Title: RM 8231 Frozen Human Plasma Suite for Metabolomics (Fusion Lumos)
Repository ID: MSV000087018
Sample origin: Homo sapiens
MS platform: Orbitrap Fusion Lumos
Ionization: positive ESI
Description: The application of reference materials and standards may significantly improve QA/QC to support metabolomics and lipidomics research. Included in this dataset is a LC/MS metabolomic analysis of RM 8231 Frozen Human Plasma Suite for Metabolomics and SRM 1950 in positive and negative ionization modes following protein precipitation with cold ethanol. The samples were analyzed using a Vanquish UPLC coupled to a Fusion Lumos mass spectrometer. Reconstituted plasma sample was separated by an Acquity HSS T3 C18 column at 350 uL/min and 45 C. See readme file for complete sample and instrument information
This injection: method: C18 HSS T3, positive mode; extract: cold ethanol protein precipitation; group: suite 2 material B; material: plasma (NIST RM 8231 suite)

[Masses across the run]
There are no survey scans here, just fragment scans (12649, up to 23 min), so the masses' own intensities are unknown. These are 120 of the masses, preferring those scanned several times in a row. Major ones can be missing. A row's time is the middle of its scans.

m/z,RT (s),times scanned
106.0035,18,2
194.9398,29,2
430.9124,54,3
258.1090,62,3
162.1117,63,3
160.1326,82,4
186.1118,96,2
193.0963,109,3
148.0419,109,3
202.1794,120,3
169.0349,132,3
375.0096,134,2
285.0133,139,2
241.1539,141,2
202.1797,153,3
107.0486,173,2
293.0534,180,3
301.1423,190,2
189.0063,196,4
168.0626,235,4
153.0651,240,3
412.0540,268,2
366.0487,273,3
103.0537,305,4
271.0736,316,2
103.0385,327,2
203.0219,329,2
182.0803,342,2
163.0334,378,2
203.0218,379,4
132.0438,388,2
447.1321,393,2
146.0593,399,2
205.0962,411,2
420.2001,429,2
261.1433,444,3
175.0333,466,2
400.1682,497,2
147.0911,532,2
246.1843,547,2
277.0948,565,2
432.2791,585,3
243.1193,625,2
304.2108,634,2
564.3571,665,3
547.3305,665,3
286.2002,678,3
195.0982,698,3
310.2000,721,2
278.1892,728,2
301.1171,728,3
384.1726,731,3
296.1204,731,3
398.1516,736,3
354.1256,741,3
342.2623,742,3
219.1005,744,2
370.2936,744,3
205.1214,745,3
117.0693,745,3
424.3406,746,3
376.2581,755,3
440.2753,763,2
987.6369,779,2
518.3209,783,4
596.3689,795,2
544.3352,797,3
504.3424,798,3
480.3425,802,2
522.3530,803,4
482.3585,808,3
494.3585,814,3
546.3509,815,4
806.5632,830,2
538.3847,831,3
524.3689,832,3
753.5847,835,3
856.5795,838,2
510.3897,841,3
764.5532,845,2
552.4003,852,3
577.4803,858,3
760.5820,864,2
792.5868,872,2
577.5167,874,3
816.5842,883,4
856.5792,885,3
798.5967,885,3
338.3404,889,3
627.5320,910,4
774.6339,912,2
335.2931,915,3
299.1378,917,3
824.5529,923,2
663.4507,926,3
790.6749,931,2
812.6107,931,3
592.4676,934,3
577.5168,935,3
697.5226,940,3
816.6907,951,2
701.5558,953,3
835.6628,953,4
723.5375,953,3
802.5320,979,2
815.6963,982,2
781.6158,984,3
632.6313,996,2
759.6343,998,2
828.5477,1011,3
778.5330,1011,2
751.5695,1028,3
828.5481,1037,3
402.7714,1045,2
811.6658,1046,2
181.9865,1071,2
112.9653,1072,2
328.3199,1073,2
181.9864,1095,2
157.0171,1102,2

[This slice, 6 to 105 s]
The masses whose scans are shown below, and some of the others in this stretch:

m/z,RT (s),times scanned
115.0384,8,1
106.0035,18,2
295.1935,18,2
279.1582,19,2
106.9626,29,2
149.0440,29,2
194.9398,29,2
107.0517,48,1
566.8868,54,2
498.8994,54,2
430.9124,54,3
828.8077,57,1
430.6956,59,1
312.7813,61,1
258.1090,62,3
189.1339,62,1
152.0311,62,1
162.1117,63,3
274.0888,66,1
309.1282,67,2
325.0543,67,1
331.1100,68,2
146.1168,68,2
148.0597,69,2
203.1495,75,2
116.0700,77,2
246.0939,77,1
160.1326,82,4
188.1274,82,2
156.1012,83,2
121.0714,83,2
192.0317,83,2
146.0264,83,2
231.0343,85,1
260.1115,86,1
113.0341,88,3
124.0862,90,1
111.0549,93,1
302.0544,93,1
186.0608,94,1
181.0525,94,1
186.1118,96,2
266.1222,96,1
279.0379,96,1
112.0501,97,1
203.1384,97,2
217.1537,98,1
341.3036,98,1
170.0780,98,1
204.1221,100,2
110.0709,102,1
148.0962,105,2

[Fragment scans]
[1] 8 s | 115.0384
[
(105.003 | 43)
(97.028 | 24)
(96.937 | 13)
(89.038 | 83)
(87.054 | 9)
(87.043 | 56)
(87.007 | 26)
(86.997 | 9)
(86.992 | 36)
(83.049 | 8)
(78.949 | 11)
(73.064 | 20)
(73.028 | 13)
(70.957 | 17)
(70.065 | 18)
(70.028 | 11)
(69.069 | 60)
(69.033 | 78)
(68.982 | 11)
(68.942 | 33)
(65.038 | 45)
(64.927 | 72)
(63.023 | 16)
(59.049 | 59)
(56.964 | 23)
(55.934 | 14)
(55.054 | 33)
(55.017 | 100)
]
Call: Mass differences fit CO to 87.043, C2H4 to 87.007, CH2O2 to 69.033, C2H4O2 to 55.017. By mass alone: 87.043 C4H7O2+, 69.033 C4H5O+, 65.038 C5H5+, 59.049 C3H7O+, 55.017 C3H3O+.

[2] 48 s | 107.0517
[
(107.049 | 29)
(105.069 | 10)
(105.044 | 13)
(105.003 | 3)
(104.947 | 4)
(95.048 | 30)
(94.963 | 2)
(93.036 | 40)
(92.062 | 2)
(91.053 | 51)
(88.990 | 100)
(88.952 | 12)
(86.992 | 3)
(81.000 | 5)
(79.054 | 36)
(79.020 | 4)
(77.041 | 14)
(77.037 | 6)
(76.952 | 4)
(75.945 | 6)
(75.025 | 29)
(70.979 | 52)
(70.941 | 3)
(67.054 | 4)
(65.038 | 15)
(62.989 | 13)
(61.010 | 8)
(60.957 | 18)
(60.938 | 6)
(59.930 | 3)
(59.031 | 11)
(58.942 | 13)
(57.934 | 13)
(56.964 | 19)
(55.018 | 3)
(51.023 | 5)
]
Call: Tentative composition C4H11OS+. This spectrum alone may not be enough to confirm it. Some main peaks are unassigned, so the spectrum may be mixed.

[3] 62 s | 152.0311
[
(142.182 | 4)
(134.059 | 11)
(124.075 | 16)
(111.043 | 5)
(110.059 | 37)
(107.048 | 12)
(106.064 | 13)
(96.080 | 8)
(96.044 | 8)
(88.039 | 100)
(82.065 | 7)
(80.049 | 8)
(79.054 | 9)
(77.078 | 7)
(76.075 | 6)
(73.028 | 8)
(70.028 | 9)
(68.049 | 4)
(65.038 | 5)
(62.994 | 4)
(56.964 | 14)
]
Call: The ion is C5H7NNaO3+. Another ion of the same compound would help confirm this.

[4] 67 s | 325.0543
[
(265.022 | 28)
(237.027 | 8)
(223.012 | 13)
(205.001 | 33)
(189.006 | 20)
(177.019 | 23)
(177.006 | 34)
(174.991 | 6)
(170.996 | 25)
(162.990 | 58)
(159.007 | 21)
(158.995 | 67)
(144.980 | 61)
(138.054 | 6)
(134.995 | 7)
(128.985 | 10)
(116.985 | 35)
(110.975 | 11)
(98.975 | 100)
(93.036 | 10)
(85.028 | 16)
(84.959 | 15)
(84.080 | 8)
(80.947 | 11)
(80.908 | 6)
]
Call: By mass alone: 138.054 C7H8NO2+, 85.028 C4H5O2+, 84.080 C5H10N+.

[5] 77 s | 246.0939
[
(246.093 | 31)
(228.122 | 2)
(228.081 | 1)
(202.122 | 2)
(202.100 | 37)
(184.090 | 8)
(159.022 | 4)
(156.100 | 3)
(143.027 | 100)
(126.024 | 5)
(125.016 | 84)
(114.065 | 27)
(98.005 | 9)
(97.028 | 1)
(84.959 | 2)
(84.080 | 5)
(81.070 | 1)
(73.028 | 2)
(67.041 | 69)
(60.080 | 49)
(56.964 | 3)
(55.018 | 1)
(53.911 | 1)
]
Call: By mass alone: 114.065 C4H8N3O+, 84.080 C5H10N+, 60.080 C3H10N+.

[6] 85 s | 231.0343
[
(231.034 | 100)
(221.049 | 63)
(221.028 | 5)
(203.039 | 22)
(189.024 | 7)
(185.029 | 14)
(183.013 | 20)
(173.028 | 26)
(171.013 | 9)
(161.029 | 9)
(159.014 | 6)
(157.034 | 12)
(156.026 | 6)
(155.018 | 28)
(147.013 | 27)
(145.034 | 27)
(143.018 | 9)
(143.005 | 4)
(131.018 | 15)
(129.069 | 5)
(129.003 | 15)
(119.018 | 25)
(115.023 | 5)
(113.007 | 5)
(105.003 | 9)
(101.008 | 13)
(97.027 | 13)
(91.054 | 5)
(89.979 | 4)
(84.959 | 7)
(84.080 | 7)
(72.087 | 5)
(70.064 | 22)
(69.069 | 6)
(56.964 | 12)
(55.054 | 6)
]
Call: Mass differences fit CO to 203.039, CH2O2 to 185.029, C2H2O3 to 157.034, C3H2O3 to 145.034.

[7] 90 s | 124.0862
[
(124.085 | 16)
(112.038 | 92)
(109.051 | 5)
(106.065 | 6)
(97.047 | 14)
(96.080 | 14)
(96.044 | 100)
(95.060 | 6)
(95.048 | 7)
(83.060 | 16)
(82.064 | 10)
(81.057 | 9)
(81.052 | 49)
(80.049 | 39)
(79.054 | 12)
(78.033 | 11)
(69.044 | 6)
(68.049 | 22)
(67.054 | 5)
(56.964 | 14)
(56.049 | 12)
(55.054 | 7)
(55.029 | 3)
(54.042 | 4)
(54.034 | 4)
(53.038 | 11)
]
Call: Tentative composition C6H10N3+. This spectrum alone may not be enough to confirm it.

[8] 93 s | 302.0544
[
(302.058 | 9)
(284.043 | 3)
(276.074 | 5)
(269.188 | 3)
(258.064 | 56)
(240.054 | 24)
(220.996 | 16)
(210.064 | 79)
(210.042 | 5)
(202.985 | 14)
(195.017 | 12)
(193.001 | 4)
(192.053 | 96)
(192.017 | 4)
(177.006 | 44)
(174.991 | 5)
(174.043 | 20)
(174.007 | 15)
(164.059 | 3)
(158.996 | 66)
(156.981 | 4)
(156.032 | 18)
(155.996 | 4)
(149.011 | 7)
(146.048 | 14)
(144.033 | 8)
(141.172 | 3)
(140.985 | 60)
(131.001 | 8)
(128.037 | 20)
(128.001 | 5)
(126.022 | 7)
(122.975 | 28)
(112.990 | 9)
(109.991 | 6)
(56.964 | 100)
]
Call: Probably not a sample metabolite as such: calcium adduct ion, CaC10H16NO7+.

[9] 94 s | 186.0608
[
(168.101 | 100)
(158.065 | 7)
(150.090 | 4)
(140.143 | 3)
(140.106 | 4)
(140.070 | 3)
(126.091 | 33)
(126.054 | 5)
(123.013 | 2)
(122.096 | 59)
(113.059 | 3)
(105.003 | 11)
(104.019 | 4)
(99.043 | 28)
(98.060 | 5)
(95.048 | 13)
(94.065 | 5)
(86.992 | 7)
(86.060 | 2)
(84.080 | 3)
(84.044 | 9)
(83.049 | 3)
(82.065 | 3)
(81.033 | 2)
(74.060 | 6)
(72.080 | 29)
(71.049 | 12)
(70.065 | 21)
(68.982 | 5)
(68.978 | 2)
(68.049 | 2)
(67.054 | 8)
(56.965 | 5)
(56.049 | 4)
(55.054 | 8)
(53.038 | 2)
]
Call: By mass alone: 126.054 C6H8NO2+.

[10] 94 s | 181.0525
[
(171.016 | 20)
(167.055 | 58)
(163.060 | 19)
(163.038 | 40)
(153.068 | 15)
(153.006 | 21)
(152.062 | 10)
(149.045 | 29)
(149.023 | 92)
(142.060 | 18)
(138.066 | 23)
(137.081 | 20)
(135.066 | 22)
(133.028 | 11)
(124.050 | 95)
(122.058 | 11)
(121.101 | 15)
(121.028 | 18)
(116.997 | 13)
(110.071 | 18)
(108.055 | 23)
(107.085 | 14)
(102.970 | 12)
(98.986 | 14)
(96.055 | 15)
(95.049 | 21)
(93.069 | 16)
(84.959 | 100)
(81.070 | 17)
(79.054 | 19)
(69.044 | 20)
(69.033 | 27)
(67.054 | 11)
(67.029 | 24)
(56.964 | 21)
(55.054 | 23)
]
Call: Tentative composition C6H13O4S+. This scan alone may not settle the call. Some main peaks are unassigned, so the spectrum may be mixed.

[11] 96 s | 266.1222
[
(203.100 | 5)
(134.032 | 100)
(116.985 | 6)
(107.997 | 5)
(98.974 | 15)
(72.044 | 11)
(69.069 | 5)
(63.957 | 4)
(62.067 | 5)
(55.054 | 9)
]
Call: The ion is C10H20NO7+. This scan alone may not settle the call. Some main peaks are unassigned, so the spectrum may be mixed.

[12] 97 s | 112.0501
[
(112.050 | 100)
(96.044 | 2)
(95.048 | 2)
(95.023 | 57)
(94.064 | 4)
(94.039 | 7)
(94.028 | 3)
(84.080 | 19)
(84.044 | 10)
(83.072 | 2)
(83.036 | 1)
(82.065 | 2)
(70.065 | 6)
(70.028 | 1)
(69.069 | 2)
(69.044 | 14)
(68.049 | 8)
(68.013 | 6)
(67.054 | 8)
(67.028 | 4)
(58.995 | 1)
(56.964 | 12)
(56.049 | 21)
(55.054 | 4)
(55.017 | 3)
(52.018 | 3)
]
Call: Fragments: 95.023 C4H3N2O+, 69.044 C3H5N2+, 56.049 C3H6N+. [M+H]+ of C4H5N3O; a weak lead is Cytosine, N=c1ccnc(O)[nH]1 or something close to it.
Candidates for C4H5N3O [M+H]+, with the chance of each: Cytosine, N=c1ccnc(O)[nH]1: 43%; 1-hydroxypyrimidin-4-imine, N=c1ccn(O)cn1: 5%; not listed: 52%

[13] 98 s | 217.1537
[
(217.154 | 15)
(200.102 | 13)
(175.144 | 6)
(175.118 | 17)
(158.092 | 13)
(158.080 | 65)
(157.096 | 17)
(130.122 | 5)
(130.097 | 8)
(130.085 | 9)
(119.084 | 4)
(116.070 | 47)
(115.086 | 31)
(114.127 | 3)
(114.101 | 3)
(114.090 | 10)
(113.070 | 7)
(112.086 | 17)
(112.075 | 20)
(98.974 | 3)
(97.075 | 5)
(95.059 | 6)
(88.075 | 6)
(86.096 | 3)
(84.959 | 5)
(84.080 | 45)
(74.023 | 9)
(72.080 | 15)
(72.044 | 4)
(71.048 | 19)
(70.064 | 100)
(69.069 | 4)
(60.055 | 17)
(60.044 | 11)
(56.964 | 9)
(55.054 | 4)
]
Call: Fragment formulas: 158.080 C7H12NO3+, 116.070 C5H10NO2+, 70.064 C4H8N+. C10H21N2O3+; most likely C10H20N2O3 as [M+H]+. No structure assigned.

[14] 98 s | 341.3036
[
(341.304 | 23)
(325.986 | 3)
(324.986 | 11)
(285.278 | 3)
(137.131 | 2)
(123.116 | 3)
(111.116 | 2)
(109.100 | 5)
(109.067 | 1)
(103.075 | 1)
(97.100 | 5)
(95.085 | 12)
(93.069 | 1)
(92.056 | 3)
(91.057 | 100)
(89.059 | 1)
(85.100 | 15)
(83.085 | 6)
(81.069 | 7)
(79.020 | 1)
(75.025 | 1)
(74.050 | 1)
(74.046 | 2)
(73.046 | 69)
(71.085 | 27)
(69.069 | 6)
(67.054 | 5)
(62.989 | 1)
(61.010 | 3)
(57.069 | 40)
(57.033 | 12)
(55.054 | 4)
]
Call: The ion is C21H41O3+. This scan alone may not settle the call. Some main peaks are unassigned, so the spectrum may be mixed.

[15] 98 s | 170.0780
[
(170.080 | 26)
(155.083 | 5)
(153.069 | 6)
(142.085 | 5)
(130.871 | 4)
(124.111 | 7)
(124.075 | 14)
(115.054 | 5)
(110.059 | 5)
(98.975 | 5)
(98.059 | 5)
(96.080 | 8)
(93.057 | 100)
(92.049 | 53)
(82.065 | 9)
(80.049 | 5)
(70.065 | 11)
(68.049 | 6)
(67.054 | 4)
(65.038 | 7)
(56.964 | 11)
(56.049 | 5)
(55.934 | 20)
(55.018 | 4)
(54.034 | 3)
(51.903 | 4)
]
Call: C8H12NO3+; most likely C8H11NO3 as [M+H]+. No structure assigned.

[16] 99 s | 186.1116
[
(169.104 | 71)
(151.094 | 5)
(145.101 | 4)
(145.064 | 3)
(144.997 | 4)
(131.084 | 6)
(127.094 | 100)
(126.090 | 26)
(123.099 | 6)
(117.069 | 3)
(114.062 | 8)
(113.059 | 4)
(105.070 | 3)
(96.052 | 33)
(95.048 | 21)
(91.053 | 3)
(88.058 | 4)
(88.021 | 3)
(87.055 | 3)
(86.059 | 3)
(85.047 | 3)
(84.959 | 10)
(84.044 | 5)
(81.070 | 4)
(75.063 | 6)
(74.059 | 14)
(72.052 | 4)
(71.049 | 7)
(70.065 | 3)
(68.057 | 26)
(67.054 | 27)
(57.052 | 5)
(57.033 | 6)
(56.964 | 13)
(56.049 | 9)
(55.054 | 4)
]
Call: The ion is C9H16NO3+. This scan alone may not settle the call. Some main peaks are unassigned, so the spectrum may be mixed.

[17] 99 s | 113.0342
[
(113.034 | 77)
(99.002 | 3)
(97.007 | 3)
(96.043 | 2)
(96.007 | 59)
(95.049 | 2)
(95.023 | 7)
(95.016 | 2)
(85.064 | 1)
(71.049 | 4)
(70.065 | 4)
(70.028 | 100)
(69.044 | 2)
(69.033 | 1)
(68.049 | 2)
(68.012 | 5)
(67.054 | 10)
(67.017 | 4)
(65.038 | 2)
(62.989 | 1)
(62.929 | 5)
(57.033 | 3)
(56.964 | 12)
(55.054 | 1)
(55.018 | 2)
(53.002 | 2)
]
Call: Fragment formulas: 96.007 C4H2NO2+, 95.023 C4H3N2O+, 70.028 C3H4NO+, 68.012 C3H2NO+. Tentatively Uracil, O=c1cc[nH]c(=O)[nH]1 (C4H4N2O2, [M+H]+).
Candidates for C4H4N2O2 [M+H]+, with the chance of each: Uracil, O=c1cc[nH]c(=O)[nH]1: 61%; not listed: 39%

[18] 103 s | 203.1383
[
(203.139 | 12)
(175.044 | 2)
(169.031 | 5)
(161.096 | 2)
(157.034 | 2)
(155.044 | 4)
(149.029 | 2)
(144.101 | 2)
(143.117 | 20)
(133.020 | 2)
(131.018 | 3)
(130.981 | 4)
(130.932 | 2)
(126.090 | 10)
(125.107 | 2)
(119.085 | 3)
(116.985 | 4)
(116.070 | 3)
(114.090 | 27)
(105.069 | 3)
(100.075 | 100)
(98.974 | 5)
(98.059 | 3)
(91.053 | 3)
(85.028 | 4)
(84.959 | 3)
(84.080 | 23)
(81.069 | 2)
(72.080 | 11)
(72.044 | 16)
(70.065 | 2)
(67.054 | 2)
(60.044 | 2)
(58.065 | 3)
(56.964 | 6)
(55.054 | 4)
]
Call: Tentatively N-Acetylisoputreanine, CC(=O)NCCCNCCCC(=O)O (C9H18N2O3, [M+H]+). This scan alone may not settle the call.
Candidates for C9H18N2O3 [M+H]+, with the chance of each: N-Acetylisoputreanine, CC(=O)NCCCNCCCC(=O)O: 62%; not listed: 38%

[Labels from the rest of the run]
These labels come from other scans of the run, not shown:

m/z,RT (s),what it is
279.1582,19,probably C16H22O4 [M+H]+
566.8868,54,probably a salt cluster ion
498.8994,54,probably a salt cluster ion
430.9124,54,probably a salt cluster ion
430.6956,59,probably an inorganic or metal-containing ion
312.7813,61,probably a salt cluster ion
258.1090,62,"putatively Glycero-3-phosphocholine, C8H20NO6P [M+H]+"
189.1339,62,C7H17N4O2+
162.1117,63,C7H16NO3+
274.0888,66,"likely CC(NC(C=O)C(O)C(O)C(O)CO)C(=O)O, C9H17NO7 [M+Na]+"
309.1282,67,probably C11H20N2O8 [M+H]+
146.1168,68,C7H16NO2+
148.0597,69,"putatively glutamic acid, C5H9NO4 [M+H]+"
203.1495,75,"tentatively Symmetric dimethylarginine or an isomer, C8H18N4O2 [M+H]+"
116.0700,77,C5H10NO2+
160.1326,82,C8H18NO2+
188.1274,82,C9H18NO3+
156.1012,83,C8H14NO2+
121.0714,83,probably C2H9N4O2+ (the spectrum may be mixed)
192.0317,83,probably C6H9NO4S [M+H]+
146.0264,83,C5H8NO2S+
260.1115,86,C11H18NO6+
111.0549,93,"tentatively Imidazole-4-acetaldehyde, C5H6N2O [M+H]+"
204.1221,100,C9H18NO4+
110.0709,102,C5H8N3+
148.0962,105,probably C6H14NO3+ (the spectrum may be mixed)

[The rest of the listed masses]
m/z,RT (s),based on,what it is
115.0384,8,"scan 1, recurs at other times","unknown (perhaps background, or a peak's tail)"
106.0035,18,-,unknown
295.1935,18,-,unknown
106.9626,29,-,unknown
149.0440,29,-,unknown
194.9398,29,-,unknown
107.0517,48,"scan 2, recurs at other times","tentatively C4H11OS+ (the spectrum may be mixed) (perhaps background, or a peak's tail)"
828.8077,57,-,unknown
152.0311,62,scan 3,probably C5H7NNaO3+
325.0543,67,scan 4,unknown
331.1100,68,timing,probably [M+Na]+ of the molecule that gives 309.1282 (C11H20N2O8)
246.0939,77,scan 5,unknown
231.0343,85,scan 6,unknown
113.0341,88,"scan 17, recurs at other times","tentatively Uracil, C4H4N2O2 [M+H]+ (perhaps background, or a peak's tail)"
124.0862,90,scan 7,tentatively C6H10N3+
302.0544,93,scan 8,probably a calcium adduct ion
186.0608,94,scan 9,unknown
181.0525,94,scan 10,tentatively C6H13O4S+ (the spectrum may be mixed)
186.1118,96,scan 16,probably C9H16NO3+ (the spectrum may be mixed)
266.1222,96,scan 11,probably C10H20NO7+ (the spectrum may be mixed)
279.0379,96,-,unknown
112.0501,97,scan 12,"tentatively Cytosine or an isomer, C4H5N3O [M+H]+"
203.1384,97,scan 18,"tentatively N-Acetylisoputreanine, C9H18N2O3 [M+H]+"
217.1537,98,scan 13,probably C10H20N2O3 [M+H]+
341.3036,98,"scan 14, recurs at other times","probably C21H41O3+ (the spectrum may be mixed) (perhaps background, or a peak's tail)"
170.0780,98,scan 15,probably C8H11NO3 [M+H]+

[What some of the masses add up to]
- At 67 s, 2 masses probably come from one molecule, C11H20N2O8: 309.1282 [M+H]+ and 331.1100 [M+Na]+.